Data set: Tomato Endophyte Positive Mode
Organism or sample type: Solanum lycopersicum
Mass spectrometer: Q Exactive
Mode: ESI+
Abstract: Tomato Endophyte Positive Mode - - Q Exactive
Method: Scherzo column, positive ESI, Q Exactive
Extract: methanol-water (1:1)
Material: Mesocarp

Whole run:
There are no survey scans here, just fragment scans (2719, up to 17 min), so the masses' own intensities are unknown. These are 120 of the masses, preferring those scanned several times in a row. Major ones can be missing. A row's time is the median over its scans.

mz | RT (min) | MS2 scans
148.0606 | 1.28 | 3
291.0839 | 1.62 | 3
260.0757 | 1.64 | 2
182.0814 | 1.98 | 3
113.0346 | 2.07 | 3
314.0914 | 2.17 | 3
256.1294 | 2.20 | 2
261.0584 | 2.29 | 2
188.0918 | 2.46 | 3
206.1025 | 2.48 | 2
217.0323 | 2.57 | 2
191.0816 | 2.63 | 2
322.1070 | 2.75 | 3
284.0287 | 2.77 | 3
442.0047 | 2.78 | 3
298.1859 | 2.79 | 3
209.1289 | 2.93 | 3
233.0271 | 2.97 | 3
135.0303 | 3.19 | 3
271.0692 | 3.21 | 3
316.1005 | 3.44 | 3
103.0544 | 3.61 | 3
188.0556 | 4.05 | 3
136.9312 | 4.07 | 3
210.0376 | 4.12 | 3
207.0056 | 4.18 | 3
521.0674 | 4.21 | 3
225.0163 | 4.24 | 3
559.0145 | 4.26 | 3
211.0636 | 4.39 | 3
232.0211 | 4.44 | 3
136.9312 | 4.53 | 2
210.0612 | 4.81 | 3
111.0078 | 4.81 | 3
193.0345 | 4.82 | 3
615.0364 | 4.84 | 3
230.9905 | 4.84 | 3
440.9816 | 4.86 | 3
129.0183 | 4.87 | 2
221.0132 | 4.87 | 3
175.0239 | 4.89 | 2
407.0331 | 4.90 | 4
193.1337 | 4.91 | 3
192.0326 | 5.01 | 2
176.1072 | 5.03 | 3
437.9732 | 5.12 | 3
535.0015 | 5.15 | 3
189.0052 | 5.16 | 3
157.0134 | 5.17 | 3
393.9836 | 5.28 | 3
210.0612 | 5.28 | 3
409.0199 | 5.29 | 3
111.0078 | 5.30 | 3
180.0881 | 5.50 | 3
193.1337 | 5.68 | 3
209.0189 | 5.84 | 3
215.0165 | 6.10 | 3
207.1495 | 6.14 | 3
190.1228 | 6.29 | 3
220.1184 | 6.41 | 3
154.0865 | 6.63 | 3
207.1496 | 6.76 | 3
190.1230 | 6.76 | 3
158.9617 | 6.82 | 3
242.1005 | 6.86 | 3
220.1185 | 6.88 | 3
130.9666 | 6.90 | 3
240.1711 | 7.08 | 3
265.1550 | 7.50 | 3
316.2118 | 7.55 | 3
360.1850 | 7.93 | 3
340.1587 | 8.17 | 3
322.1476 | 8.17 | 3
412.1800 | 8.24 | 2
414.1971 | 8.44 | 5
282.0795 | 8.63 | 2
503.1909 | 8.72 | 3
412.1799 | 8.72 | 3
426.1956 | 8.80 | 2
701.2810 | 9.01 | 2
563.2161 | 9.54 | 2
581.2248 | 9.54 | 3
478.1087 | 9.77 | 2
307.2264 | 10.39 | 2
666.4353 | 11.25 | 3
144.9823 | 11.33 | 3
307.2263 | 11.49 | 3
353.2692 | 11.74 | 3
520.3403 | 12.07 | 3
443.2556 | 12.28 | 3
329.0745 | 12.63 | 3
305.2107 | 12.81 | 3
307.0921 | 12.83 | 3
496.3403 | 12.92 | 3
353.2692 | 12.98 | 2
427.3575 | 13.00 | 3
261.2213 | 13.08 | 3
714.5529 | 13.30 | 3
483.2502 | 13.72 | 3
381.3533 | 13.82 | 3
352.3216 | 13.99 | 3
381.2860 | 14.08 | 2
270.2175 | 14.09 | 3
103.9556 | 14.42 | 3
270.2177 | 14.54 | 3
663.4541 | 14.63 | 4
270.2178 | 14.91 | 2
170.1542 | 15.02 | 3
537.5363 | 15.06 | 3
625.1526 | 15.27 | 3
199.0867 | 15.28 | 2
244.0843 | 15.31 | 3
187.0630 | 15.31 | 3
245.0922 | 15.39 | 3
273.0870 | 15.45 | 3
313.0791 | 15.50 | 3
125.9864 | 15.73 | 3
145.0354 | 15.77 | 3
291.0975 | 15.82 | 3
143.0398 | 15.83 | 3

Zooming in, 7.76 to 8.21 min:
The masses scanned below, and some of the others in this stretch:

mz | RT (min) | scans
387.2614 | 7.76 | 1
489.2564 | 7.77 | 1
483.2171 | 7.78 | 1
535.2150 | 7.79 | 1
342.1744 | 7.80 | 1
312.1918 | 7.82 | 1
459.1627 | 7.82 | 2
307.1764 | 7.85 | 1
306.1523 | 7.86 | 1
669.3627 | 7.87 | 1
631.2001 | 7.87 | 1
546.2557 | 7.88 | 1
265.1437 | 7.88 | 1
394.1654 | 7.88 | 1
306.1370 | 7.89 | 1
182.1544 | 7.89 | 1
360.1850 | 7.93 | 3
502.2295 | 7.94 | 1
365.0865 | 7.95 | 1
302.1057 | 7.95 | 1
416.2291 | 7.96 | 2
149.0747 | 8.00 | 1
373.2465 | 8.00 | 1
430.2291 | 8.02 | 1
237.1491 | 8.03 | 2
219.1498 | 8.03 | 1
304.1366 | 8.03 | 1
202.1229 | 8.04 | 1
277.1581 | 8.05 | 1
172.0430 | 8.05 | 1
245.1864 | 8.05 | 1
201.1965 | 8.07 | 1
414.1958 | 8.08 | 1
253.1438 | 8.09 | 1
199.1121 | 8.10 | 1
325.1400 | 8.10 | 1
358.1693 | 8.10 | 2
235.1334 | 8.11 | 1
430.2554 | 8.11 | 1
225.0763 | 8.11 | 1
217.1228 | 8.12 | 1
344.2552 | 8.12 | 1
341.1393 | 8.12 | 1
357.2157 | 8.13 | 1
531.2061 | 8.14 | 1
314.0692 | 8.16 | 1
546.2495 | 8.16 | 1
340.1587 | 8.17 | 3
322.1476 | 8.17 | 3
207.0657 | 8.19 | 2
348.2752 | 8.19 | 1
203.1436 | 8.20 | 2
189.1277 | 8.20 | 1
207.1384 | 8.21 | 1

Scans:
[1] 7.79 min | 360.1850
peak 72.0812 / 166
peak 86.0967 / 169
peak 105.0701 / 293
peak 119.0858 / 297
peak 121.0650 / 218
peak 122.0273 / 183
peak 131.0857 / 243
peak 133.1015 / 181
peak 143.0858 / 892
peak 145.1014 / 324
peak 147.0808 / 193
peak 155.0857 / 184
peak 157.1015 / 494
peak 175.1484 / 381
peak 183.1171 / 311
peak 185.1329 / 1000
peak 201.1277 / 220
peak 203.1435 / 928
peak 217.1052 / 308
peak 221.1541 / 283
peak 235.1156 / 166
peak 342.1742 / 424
Tentative composition C17H30NO5S+. (p = 0.50).
Assigned peaks:
  342.1742 C17H28NO4S+ loss of H2O
  235.1156 C14H19OS+
  221.1541 C14H21O2+
  217.1052 C14H17S+
  203.1435 C14H19O+
  201.1277 C14H17O+
  185.1329 C14H17+
  183.1171 C14H15+
  175.1484 C13H19+
  157.1015 C12H13+
  155.0857 C12H11+
  147.0808 C10H11O+
  145.1014 C11H13+
  143.0858 C11H11+
  133.1015 C10H13+
  131.0857 C10H11+
  122.0273 C3H8NO2S+
  121.0650 C8H9O+
  119.0858 C9H11+
  105.0701 C8H9+
  86.0967 C5H12N+
  72.0812 C4H10N+

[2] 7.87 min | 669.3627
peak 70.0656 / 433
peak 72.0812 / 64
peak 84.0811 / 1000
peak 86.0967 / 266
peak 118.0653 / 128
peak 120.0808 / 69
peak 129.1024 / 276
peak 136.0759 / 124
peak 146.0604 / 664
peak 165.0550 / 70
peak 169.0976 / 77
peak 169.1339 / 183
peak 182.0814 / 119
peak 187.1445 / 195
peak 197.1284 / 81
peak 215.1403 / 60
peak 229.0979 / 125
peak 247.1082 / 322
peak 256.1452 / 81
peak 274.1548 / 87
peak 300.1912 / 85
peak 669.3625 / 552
Low-mass fragments fit 169.0976 C8H13N2O2+, 120.0808 C8H10N+, 118.0653 C8H8N+, 86.0967 C5H12N+, 84.0811 C5H10N+, 72.0812 C4H10N+, 70.0656 C4H8N+. Often a marker: 86.0967 (leucine or isoleucine immonium), 84.0811 (lysine or pipecolate immonium), 70.0656 (proline immonium); isomers are possible. Formula: undetermined. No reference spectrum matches.

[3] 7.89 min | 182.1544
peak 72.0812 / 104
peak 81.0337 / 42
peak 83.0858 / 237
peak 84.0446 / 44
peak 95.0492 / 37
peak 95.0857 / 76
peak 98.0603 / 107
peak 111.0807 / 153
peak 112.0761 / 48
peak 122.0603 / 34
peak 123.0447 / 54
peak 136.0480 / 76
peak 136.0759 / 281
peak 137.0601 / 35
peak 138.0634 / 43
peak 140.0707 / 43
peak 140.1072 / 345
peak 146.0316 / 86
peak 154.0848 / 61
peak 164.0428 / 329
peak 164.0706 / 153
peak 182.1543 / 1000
Tentative composition C11H20NO+. (p = 0.70).
Assigned peaks:
  182.1543 C11H20NO+ (precursor)
  140.1072 C8H14NO+ loss of C3H6
  112.0761 C6H10NO+ loss of C5H10
  111.0807 C7H11O+ loss of C4H9N
  98.0603 C5H8NO+ loss of C6H12
  95.0857 C7H11+ loss of C4H9NO
  95.0492 C6H7O+ loss of C5H13N
  84.0446 C4H6NO+ loss of C7H14
  83.0858 C6H11+ loss of C5H9NO
  81.0337 C5H5O+
  72.0812 C4H10N+

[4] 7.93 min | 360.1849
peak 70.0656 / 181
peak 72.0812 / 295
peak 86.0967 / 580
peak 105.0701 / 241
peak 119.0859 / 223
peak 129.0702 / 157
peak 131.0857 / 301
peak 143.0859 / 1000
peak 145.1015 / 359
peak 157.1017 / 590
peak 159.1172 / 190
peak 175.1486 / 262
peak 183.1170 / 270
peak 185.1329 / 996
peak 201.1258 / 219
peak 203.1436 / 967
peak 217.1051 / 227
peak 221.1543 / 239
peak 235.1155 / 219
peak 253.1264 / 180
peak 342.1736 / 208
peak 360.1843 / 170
Tentative composition C17H30NO5S+. (p = 0.50).
Assigned peaks:
  360.1843 C17H30NO5S+ (precursor)
  342.1736 C17H28NO4S+ loss of H2O
  253.1264 C14H21O2S+
  235.1155 C14H19OS+
  221.1543 C14H21O2+
  217.1051 C14H17S+
  203.1436 C14H19O+
  185.1329 C14H17+
  183.1170 C14H15+
  175.1486 C13H19+
  159.1172 C12H15+
  157.1017 C12H13+
  145.1015 C11H13+
  143.0859 C11H11+
  131.0857 C10H11+
  129.0702 C10H9+
  119.0859 C9H11+
  105.0701 C8H9+
  86.0967 C5H12N+
  72.0812 C4H10N+
  70.0656 C4H8N+

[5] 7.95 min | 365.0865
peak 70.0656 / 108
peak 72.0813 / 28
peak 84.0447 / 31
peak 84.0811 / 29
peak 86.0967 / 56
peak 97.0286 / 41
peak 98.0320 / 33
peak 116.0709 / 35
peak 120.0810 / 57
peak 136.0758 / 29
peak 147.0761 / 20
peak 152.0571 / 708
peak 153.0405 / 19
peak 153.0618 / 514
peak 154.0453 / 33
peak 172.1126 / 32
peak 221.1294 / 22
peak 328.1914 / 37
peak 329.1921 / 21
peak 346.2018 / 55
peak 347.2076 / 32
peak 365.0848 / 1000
Low-mass fragments fit 120.0810 C8H10N+, 97.0286 C5H5O2+, 86.0967 C5H12N+, 70.0656 C4H8N+. Often a marker: 70.0656 (proline immonium); isomers are possible. Formula: undetermined. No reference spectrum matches.

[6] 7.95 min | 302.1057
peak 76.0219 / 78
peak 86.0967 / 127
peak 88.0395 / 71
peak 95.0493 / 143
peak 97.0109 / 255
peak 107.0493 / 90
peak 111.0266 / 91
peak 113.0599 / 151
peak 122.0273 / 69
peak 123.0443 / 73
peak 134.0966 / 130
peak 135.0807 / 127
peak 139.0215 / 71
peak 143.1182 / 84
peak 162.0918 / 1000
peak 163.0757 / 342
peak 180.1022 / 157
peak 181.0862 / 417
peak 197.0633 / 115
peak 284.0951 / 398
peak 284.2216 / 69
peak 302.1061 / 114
Tentative composition C13H20NO5S+. (p = 0.70).
Assigned peaks:
  302.1061 C13H20NO5S+ (precursor)
  284.0951 C13H18NO4S+ loss of H2O
  197.0633 C10H13O2S+
  181.0862 C10H13O3+
  180.1022 C10H14NO2+
  163.0757 C10H11O2+
  162.0918 C10H12NO+
  139.0215 C7H7OS+
  135.0807 C9H11O+
  134.0966 C9H12N+
  123.0443 C7H7O2+
  122.0273 C3H8NO2S+
  113.0599 C6H9O2+
  111.0266 C6H7S+
  107.0493 C7H7O+
  97.0109 C5H5S+
  95.0493 C6H7O+
  88.0395 C3H6NO2+
  86.0967 C5H12N+
  76.0219 C2H6NS+

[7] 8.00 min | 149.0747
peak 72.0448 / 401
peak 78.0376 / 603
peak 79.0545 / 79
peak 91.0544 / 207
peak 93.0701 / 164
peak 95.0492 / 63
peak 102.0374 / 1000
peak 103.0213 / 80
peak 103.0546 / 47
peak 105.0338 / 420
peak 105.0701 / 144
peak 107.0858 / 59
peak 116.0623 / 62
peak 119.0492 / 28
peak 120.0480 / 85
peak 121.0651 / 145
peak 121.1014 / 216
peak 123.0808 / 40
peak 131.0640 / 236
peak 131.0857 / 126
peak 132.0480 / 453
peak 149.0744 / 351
[M+H]+ of C5H12N2OS, probably 3-amino-N-(2-sulfanylethyl)propanamide, NCCC(=O)NCCS. (p = 0.73).
Possible structures for C5H12N2OS [M+H]+ (probability):
  3-amino-N-(2-sulfanylethyl)propanamide, NCCC(=O)NCCS: 73%
  S-(2-aminoethyl) 3-aminopropanethioate, NCCSC(=O)CCN: 5%
  something else: 22%
Assigned peaks:
  149.0744 C5H13N2OS+ (precursor)
  132.0480 C5H10NOS+ loss of NH3
  131.0640 C5H11N2S+ loss of H2O
  120.0480 C4H10NOS+ loss of CH3N
  103.0213 C4H7OS+ loss of CH6N2
  102.0374 C4H8NS+ loss of CH5NO
  78.0376 C2H8NS+ loss of C3H5NO
  72.0448 C3H6NO+ loss of C2H7NS

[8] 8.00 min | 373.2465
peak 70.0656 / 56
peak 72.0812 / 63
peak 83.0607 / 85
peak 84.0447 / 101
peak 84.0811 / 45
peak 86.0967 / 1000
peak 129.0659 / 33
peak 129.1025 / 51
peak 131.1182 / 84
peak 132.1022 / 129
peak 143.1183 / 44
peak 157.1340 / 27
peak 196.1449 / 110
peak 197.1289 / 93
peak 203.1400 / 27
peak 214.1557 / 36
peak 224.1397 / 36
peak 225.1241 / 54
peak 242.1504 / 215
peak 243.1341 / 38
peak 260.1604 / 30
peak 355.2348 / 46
[M+H]+ of C17H32N4O5; a weak lead is Gln-Leu-Ile, CCC(C)C(NC(=O)C(CC(C)C)NC(=O)C(N)CCC(N)=O)C(=O)O or something close to it. (p = 0.51). Class: Carboxylic acids and derivatives.
Assigned peaks:
  355.2348 C17H31N4O4+ loss of H2O
  242.1504 C11H20N3O3+
  225.1241 C11H17N2O3+
  197.1289 C10H17N2O2+
  196.1449 C10H18N3O+
  143.1183 C7H15N2O+
  132.1022 C6H14NO2+
  131.1182 C6H15N2O+
  129.1025 C6H13N2O+
  86.0967 C5H12N+
  84.0811 C5H10N+
  84.0447 C4H6NO+
  83.0607 C4H7N2+
  72.0812 C4H10N+
  70.0656 C4H8N+

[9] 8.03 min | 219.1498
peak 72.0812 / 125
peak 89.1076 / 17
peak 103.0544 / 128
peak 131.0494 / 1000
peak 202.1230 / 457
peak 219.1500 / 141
Tentatively Cinnamoyl putrescin, NCCCCNC(=O)C=Cc1ccccc1 (C13H18N2O, [M+H]+). (p = 0.67).
Possible structures for C13H18N2O [M+H]+ (probability):
  Cinnamoyl putrescin, NCCCCNC(=O)C=Cc1ccccc1: 67%
  something else: 33%
Assigned peaks:
  219.1500 C13H19N2O+ (precursor)
  202.1230 C13H16NO+ loss of NH3
  131.0494 C9H7O+ loss of C4H12N2
  103.0544 C8H7+
  72.0812 C4H10N+

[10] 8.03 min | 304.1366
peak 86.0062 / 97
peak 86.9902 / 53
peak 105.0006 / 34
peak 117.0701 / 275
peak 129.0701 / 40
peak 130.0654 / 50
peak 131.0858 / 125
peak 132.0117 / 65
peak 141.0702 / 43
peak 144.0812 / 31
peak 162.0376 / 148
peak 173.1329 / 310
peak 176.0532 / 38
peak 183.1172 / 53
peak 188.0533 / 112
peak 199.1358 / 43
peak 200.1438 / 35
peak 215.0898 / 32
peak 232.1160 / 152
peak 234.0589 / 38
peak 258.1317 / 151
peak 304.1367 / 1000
Ion formula C17H22NO2S+; adduct and structure open. (p = 0.98).
Assigned peaks:
  304.1367 C17H22NO2S+ (precursor)
  258.1317 C16H20NS+ loss of CH2O2
  234.0589 C12H12NO2S+ loss of C5H10
  232.1160 C14H18NS+ loss of C3H4O2
  215.0898 C14H15S+ loss of C3H7NO2
  200.1438 C14H18N+
  199.1358 C14H17N+•
  188.0533 C11H10NS+
  183.1172 C14H15+
  176.0532 C10H10NS+
  173.1329 C13H17+
  162.0376 C9H8NS+
  144.0812 C10H10N+
  141.0702 C11H9+
  132.0117 C4H6NO2S+
  131.0858 C10H11+
  130.0654 C9H8N+
  129.0701 C10H9+
  117.0701 C9H9+
  105.0006 C3H5O2S+
  86.9902 C3H3OS+
  86.0062 C3H4NS+

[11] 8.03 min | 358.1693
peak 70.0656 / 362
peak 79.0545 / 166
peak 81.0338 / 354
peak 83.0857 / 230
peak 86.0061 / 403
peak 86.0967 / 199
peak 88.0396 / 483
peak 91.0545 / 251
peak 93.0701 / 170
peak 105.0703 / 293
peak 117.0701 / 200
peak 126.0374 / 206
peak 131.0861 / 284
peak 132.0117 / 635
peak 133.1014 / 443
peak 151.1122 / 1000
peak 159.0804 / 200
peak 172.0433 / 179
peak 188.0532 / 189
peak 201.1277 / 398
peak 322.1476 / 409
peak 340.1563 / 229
Neutral losses: 2 H2O to 322.1476. Formula candidates: C17H28NO5S+ 0.85. Under C17H28NO5S+: assigned product ions: 322.1476 C17H24NO3S+, 201.1277 C14H17O+, 188.0532 C11H10NS+, 172.0433 C7H10NO2S+, 159.0804 C11H11O+, 151.1122 C10H15O+, 133.1014 C10H13+, 132.0117 C4H6NO2S+, 131.0861 C10H11+, 126.0374 C6H8NS+, 117.0701 C9H9+, 105.0703 C8H9+, 93.0701 C7H9+, 91.0545 C7H7+, 88.0396 C3H6NO2+, 86.0967 C5H12N+, 86.0061 C3H4NS+, 83.0857 C6H11+, 81.0338 C5H5O+, 79.0545 C6H7+, 70.0656 C4H8N+. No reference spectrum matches.

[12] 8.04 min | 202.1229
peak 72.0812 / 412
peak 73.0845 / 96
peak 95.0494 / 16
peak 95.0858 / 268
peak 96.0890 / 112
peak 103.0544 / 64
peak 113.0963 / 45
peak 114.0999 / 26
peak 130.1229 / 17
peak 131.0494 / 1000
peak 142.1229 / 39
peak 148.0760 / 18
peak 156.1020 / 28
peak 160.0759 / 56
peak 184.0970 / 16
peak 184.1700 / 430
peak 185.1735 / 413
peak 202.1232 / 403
Comes out with scan 9, and the two masses fit one molecule, C13H18N2O, as [M+H]+ there and [M+H-NH3]+ here. That would make the ion C13H16NO+.
Possible structures (probability):
  N-but-3-enyl-3-phenylprop-2-enamide, C=CCCNC(=O)C=Cc1ccccc1 as [M+H]+: 15%
  1-Cinnamoylpyrrolidine, O=C(C=Cc1ccccc1)N1CCCC1 as [M+H]+: 14%
  N-(3-hydroxybutyl)-3-phenylprop-2-enamide, CC(O)CCNC(=O)C=Cc1ccccc1 as [M+H-H2O]+: 5%
  something else: 66%
Assigned peaks:
  202.1232 C13H16NO+ (precursor)
  160.0759 C10H10NO+ loss of C3H6
  131.0494 C9H7O+ loss of C4H9N
  113.0963 C7H13O+ loss of C6H3N
  103.0544 C8H7+ loss of C5H9NO
  95.0858 C7H11+
  72.0812 C4H10N+

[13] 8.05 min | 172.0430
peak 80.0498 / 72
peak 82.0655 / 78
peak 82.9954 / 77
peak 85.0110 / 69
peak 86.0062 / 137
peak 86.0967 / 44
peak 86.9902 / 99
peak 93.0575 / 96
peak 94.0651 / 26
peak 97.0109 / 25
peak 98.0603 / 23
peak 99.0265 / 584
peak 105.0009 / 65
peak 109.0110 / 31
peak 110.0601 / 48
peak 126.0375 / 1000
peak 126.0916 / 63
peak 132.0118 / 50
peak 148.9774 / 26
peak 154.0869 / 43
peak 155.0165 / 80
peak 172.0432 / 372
Ion formula C7H10NO2S+; adduct and structure open. (p = 1.00).
Assigned peaks:
  172.0432 C7H10NO2S+ (precursor)
  155.0165 C7H7O2S+ loss of NH3
  132.0118 C4H6NO2S+ loss of C3H4
  126.0375 C6H8NS+ loss of CH2O2
  110.0601 C6H8NO+ loss of CH2OS
  105.0009 C3H5O2S+ loss of C4H5N
  99.0265 C5H7S+ loss of C2H3NO2
  86.9902 C3H3OS+ loss of C4H7NO
  86.0062 C3H4NS+ loss of C4H6O2
  85.0110 C4H5S+ loss of C3H5NO2
  82.9954 C4H3S+ loss of C3H7NO2
  82.0655 C5H8N+ loss of C2H2O2S
  80.0498 C5H6N+ loss of C2H4O2S

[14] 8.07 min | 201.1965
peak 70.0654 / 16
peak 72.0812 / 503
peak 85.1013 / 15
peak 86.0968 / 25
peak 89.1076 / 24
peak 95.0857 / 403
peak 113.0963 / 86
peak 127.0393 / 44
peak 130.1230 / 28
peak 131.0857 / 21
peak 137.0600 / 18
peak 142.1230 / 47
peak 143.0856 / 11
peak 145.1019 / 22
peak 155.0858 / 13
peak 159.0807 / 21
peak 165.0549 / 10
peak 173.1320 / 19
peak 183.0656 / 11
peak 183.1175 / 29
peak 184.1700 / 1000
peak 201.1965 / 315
Ion C11H25N2O+, likely [M+H]+ of C11H24N2O; structure open. (p = 0.99).
Assigned peaks:
  201.1965 C11H25N2O+ (precursor)
  184.1700 C11H22NO+ loss of NH3
  142.1230 C8H16NO+ loss of C3H9N
  113.0963 C7H13O+ loss of C4H12N2
  95.0857 C7H11+
  72.0812 C4H10N+

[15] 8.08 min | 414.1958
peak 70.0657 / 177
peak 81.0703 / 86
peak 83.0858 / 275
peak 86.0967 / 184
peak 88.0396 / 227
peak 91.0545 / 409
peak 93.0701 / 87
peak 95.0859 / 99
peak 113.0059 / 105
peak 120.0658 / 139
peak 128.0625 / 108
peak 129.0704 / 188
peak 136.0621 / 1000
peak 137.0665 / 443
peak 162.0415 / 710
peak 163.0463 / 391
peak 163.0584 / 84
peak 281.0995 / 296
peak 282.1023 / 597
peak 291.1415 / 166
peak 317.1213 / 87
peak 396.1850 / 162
Neutral losses: H2O to 396.1850. Low-mass fragments fit 129.0704 C10H9+, 120.0658 C4H10NO3+, 95.0859 C7H11+, 93.0701 C7H9+, 91.0545 C7H7+, 88.0396 C3H6NO2+, 86.0967 C5H12N+, 83.0858 C6H11+, 81.0703 C6H9+, 70.0657 C4H8N+. Often a marker: 91.0545 (benzyl or tropylium), 86.0967 (leucine or isoleucine immonium), 70.0657 (proline immonium); isomers are possible. Formula: undetermined. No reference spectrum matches.

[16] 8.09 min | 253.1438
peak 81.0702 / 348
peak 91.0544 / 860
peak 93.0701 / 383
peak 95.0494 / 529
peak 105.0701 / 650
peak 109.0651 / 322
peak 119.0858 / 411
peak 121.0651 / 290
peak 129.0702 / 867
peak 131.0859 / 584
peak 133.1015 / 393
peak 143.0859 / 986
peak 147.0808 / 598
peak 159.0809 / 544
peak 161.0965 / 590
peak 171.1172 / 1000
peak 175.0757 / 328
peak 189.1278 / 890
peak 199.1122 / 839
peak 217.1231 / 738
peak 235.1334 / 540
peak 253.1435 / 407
Level 4: C14H20O4 | [M+H]+.
Assigned peaks:
  253.1435 C14H21O4+ (precursor)
  235.1334 C14H19O3+ loss of H2O
  217.1231 C14H17O2+ loss of 2 H2O
  199.1122 C14H15O+ loss of 3 H2O
  189.1278 C13H17O+ loss of CH2O2 + H2O
  175.0757 C11H11O2+
  171.1172 C13H15+
  161.0965 C11H13O+ loss of C3H8O3
  159.0809 C11H11O+
  147.0808 C10H11O+
  143.0859 C11H11+
  133.1015 C10H13+
  131.0859 C10H11+
  129.0702 C10H9+
  121.0651 C8H9O+
  119.0858 C9H11+
  109.0651 C7H9O+
  105.0701 C8H9+
  95.0494 C6H7O+
  93.0701 C7H9+
  91.0544 C7H7+
  81.0702 C6H9+

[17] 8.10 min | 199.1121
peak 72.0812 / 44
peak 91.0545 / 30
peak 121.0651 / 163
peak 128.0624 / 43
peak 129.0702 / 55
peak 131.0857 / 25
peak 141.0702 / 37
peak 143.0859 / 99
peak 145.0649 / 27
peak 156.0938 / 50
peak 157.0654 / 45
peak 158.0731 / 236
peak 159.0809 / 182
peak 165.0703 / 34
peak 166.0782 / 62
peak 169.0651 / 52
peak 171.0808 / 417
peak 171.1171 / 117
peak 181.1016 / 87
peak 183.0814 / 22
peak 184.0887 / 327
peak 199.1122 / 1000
Ion formula C14H15O+; adduct and structure open. (p = 1.00).
Assigned peaks:
  199.1122 C14H15O+ (precursor)
  184.0887 C13H12O+•
  183.0814 C13H11O+ loss of CH4
  181.1016 C14H13+ loss of H2O
  171.1171 C13H15+ loss of CO
  171.0808 C12H11O+ loss of C2H4
  169.0651 C12H9O+ loss of C2H6
  166.0782 C13H10+•
  165.0703 C13H9+
  159.0809 C11H11O+ loss of C3H4
  158.0731 C11H10O+•
  157.0654 C11H9O+ loss of C3H6
  156.0938 C12H12+•
  145.0649 C10H9O+ loss of C4H6
  143.0859 C11H11+ loss of C3H4O
  141.0702 C11H9+ loss of C3H6O
  131.0857 C10H11+ loss of C4H4O
  129.0702 C10H9+ loss of C4H6O
  128.0624 C10H8+•
  121.0651 C8H9O+ loss of C6H6
  91.0545 C7H7+

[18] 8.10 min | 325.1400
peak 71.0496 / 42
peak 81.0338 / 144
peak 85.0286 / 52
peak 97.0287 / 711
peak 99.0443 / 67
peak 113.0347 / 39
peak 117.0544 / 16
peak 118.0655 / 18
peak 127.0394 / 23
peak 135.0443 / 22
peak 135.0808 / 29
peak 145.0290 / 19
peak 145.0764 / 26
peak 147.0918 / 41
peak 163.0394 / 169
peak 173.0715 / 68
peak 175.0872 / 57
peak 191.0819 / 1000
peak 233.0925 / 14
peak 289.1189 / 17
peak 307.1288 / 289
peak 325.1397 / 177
[M+H]+ of C15H20N2O6, probably Quinoxalinedione + 2Methyl +, Cc1cc2[nH]c(=O)c(=O)n(CC(O)C(O)C(O)CO)c2cc1C. (p = 0.78).
Possible structures for C15H20N2O6 [M+H]+ (probability):
  Quinoxalinedione + 2Methyl +, Cc1cc2[nH]c(=O)c(=O)n(CC(O)C(O)C(O)CO)c2cc1C: 78%
  something else: 22%
Assigned peaks:
  325.1397 C15H21N2O6+ (precursor)
  307.1288 C15H19N2O5+ loss of H2O
  191.0819 C10H11N2O2+ from *n1c(=O)c(=O)[nH]c2cc(C)c(C)cc21
  175.0872 C10H11N2O+
  173.0715 C10H9N2O+
  163.0394 C9H7O3+
  147.0918 C9H11N2+
  99.0443 C5H7O2+
  97.0287 C5H5O2+
  85.0286 C4H5O2+
  81.0338 C5H5O+
  71.0496 C4H7O+

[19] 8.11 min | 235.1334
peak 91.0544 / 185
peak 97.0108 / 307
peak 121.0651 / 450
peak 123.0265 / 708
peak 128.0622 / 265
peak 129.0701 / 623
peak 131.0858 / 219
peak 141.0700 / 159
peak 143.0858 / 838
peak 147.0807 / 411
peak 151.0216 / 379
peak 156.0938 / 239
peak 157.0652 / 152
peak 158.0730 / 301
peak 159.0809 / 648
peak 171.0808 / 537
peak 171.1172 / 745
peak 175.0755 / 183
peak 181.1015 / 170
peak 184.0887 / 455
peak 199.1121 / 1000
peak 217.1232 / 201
Comes out with scan 16, and together they fit one molecule, C14H20O4, as [M+H]+ there and [M+H-H2O]+ here. So this ion is probably C14H19O3+.
Assigned peaks:
  217.1232 C14H17O2+ loss of H2O
  199.1121 C14H15O+ loss of 2 H2O
  184.0887 C13H12O+•
  181.1015 C14H13+ loss of 3 H2O
  175.0755 C11H11O2+ loss of C3H8O
  171.1172 C13H15+ loss of CH2O2 + H2O
  171.0808 C12H11O+
  159.0809 C11H11O+ loss of C3H8O2
  158.0730 C11H10O+•
  157.0652 C11H9O+
  156.0938 C12H12+•
  147.0807 C10H11O+ loss of C4H8O2
  143.0858 C11H11+ loss of C3H8O3
  141.0700 C11H9+
  131.0858 C10H11+
  129.0701 C10H9+
  128.0622 C10H8+•
  121.0651 C8H9O+
  91.0544 C7H7+

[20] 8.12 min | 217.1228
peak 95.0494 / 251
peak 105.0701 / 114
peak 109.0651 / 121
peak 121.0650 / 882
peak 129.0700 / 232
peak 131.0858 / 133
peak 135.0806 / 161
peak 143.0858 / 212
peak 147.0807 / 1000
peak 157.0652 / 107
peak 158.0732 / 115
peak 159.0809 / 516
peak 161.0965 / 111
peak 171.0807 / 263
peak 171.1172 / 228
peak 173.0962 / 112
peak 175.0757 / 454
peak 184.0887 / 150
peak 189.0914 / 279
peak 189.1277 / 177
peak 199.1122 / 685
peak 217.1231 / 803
Comes out with scan 16, and together they fit one molecule, C14H20O4, as [M+H]+ there and [M+H-2H2O]+ here. That would make the ion C14H17O2+.
Assigned peaks:
  217.1231 C14H17O2+ (precursor)
  199.1122 C14H15O+ loss of H2O
  189.1277 C13H17O+ loss of CO
  189.0914 C12H13O2+ loss of C2H4
  184.0887 C13H12O+•
  175.0757 C11H11O2+ loss of C3H6
  173.0962 C12H13O+ loss of C2H4O
  171.1172 C13H15+ loss of CH2O2
  171.0807 C12H11O+ loss of C2H6O
  161.0965 C11H13O+ loss of C3H4O
  159.0809 C11H11O+ loss of C3H6O
  158.0732 C11H10O+•
  157.0652 C11H9O+ loss of C3H8O
  147.0807 C10H11O+ loss of C4H6O
  143.0858 C11H11+ loss of C3H6O2
  135.0806 C9H11O+ loss of C5H6O
  131.0858 C10H11+ loss of C4H6O2
  129.0700 C10H9+ loss of C4H8O2
  121.0650 C8H9O+ loss of C6H8O
  109.0651 C7H9O+
  105.0701 C8H9+
  95.0494 C6H7O+

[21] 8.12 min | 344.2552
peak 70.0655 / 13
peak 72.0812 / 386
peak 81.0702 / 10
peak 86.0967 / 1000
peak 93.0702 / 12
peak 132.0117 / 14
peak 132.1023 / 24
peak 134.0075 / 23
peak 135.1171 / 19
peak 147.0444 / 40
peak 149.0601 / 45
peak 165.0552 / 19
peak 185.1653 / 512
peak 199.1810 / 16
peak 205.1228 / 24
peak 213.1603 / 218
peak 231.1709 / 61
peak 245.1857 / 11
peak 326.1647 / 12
Ion C17H34N3O4+, likely [M+H]+ of C17H33N3O4; structure open. (p = 0.98).
Possible structures for C17H33N3O4 [M+H]+ (probability):
  Val-Ile-Ile, CCC(C)C(NC(=O)C(NC(=O)C(N)C(C)C)C(C)CC)C(=O)O: 6%
  Val-Ile-Leu, CCC(C)C(NC(=O)C(N)C(C)C)C(=O)NC(CC(C)C)C(=O)O: 4%
  Val-Leu-Ile, CCC(C)C(NC(=O)C(CC(C)C)NC(=O)C(N)C(C)C)C(=O)O: 3%
  something else: 87%
Assigned peaks:
  231.1709 C11H23N2O3+
  213.1603 C11H21N2O2+
  185.1653 C10H21N2O+
  149.0601 C9H9O2+
  147.0444 C9H7O2+
  86.0967 C5H12N+
  72.0812 C4H10N+

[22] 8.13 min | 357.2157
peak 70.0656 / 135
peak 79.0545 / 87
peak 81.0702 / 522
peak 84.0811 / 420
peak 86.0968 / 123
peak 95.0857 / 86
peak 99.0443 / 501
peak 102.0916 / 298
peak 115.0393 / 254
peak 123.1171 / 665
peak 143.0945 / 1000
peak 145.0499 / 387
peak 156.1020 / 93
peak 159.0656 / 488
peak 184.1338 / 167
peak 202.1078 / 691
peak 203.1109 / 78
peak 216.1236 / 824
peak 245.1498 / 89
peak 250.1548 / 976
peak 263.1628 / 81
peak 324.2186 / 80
Low-mass fragments fit 123.1171 C9H15+, 115.0393 C5H7O3+, 102.0916 C5H12NO+, 99.0443 C5H7O2+, 95.0857 C7H11+, 86.0968 C5H12N+, 84.0811 C5H10N+, 81.0702 C6H9+, 79.0545 C6H7+, 70.0656 C4H8N+. Often a marker: 84.0811 (lysine or pipecolate immonium); isomers are possible. Formula: undetermined. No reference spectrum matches.

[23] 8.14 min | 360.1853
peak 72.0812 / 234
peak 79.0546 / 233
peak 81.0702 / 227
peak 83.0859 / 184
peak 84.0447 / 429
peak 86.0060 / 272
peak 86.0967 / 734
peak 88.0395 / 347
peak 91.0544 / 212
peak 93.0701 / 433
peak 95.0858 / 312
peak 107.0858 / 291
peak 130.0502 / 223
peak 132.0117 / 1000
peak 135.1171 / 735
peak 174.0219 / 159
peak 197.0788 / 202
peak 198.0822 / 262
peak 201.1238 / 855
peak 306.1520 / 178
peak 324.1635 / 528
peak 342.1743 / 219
Neutral losses: H2O to 342.1743, 2 H2O to 324.1635. Low-mass fragments fit 135.1171 C10H15+, 130.0502 C5H8NO3+, 107.0858 C8H11+, 95.0858 C7H11+, 93.0701 C7H9+, 91.0544 C7H7+, 88.0395 C3H6NO2+, 86.0967 C5H12N+, 84.0447 C4H6NO+, 83.0859 C6H11+, 81.0702 C6H9+, 79.0546 C6H7+, 72.0812 C4H10N+. Often a marker: 91.0544 (benzyl or tropylium), 86.0967 (leucine or isoleucine immonium), 84.0447 (glutamate or glutamine fragment); isomers are possible. Formula: undetermined. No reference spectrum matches.

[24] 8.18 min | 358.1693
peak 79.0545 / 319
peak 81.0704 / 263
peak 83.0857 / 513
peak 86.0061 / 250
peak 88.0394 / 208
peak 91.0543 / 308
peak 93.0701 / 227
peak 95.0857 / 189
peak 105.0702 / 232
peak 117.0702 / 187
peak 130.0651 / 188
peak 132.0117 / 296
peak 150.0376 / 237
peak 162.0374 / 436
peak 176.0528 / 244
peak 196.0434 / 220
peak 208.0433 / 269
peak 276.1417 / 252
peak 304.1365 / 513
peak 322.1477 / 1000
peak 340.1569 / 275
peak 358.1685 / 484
Neutral losses: 2 H2O to 322.1477, 3 H2O to 304.1365. Formula candidates: C17H28NO5S+ 0.82. Under C17H28NO5S+: assigned ions: 340.1569 C17H26NO4S+, 322.1477 C17H24NO3S+, 304.1365 C17H22NO2S+, 276.1417 C16H22NOS+, 196.0434 C9H10NO2S+, 176.0528 C10H10NS+, 162.0374 C9H8NS+, 150.0376 C8H8NS+, 132.0117 C4H6NO2S+, 130.0651 C9H8N+, 117.0702 C9H9+, 105.0702 C8H9+, 95.0857 C7H11+, 93.0701 C7H9+, 91.0543 C7H7+, 88.0394 C3H6NO2+, 86.0061 C3H4NS+, 83.0857 C6H11+, 81.0704 C6H9+, 79.0545 C6H7+. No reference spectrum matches.

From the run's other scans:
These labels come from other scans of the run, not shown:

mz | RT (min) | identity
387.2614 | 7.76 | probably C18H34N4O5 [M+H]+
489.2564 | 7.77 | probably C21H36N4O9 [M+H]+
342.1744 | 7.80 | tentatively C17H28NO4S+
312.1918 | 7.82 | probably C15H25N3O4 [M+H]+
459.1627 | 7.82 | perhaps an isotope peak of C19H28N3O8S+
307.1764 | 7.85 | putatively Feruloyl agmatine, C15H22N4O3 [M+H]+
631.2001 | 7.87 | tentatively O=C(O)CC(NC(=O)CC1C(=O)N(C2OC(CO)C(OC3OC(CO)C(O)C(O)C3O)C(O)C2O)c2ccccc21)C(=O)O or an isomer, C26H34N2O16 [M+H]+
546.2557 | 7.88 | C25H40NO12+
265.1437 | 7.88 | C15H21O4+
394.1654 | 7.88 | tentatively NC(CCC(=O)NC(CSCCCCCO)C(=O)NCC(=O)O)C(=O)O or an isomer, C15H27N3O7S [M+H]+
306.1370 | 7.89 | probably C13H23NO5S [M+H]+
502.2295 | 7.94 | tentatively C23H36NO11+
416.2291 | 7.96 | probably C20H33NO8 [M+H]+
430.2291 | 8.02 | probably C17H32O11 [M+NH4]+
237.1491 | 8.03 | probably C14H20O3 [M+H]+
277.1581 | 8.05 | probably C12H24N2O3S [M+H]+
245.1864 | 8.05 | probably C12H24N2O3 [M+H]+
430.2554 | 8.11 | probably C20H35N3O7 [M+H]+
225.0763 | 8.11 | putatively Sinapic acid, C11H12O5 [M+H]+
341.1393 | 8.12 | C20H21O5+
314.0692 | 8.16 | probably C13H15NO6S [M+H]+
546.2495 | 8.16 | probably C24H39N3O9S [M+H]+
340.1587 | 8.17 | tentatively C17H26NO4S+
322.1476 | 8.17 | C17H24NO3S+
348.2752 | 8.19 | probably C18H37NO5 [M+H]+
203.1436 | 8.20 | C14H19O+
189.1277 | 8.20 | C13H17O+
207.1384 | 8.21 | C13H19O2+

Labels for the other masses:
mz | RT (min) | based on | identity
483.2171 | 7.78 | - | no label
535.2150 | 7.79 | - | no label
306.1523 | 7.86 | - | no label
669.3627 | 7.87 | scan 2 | no label
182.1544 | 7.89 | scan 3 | tentatively C11H20NO+
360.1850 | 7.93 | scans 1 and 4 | tentatively C17H30NO5S+
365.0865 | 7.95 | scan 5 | no label
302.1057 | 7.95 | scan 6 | tentatively C13H20NO5S+
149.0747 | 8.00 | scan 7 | likely 3-amino-N-(2-sulfanylethyl)propanamide, C5H12N2OS [M+H]+
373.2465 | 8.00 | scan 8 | tentatively Gln-Leu-Ile or an isomer, C17H32N4O5 [M+H]+
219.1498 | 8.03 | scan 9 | tentatively Cinnamoyl putrescin, C13H18N2O [M+H]+
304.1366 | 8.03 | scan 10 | C17H22NO2S+
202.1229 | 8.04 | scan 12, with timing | probably [M+H-NH3]+ of the molecule that gives 219.1498 (tentatively Cinnamoyl putrescin)
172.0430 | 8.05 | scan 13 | C7H10NO2S+
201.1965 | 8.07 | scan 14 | probably C11H24N2O [M+H]+
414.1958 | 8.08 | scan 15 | no label
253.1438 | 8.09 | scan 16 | probably C14H20O4 [M+H]+
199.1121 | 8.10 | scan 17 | C14H15O+
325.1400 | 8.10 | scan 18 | likely Quinoxalinedione + 2Methyl +, C15H20N2O6 [M+H]+
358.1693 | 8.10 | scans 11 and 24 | no label
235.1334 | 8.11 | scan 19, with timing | probably [M+H-H2O]+ of the molecule that gives 253.1438 (C14H20O4)
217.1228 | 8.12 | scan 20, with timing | probably [M+H-2H2O]+ of the molecule that gives 253.1438 (C14H20O4)
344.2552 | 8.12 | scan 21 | probably C17H33N3O4 [M+H]+
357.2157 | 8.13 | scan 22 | no label
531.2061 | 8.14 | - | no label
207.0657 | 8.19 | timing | probably [M+H-H2O]+ of the molecule that gives 225.0763 (putatively Sinapic acid)

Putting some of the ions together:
- At 8.03 min, 2 masses probably come from one molecule, tentatively Cinnamoyl putrescin (C13H18N2O): 219.1498 [M+H]+ and 202.1229 [M+H-NH3]+.
- At 8.09 min, 3 masses probably come from one molecule, C14H20O4: 253.1438 [M+H]+, 235.1334 [M+H-H2O]+ and 217.1228 [M+H-2H2O]+.
- At 8.11 min, 2 masses probably come from one molecule, putatively Sinapic acid (C11H12O5): 225.0763 [M+H]+ and 207.0657 [M+H-H2O]+.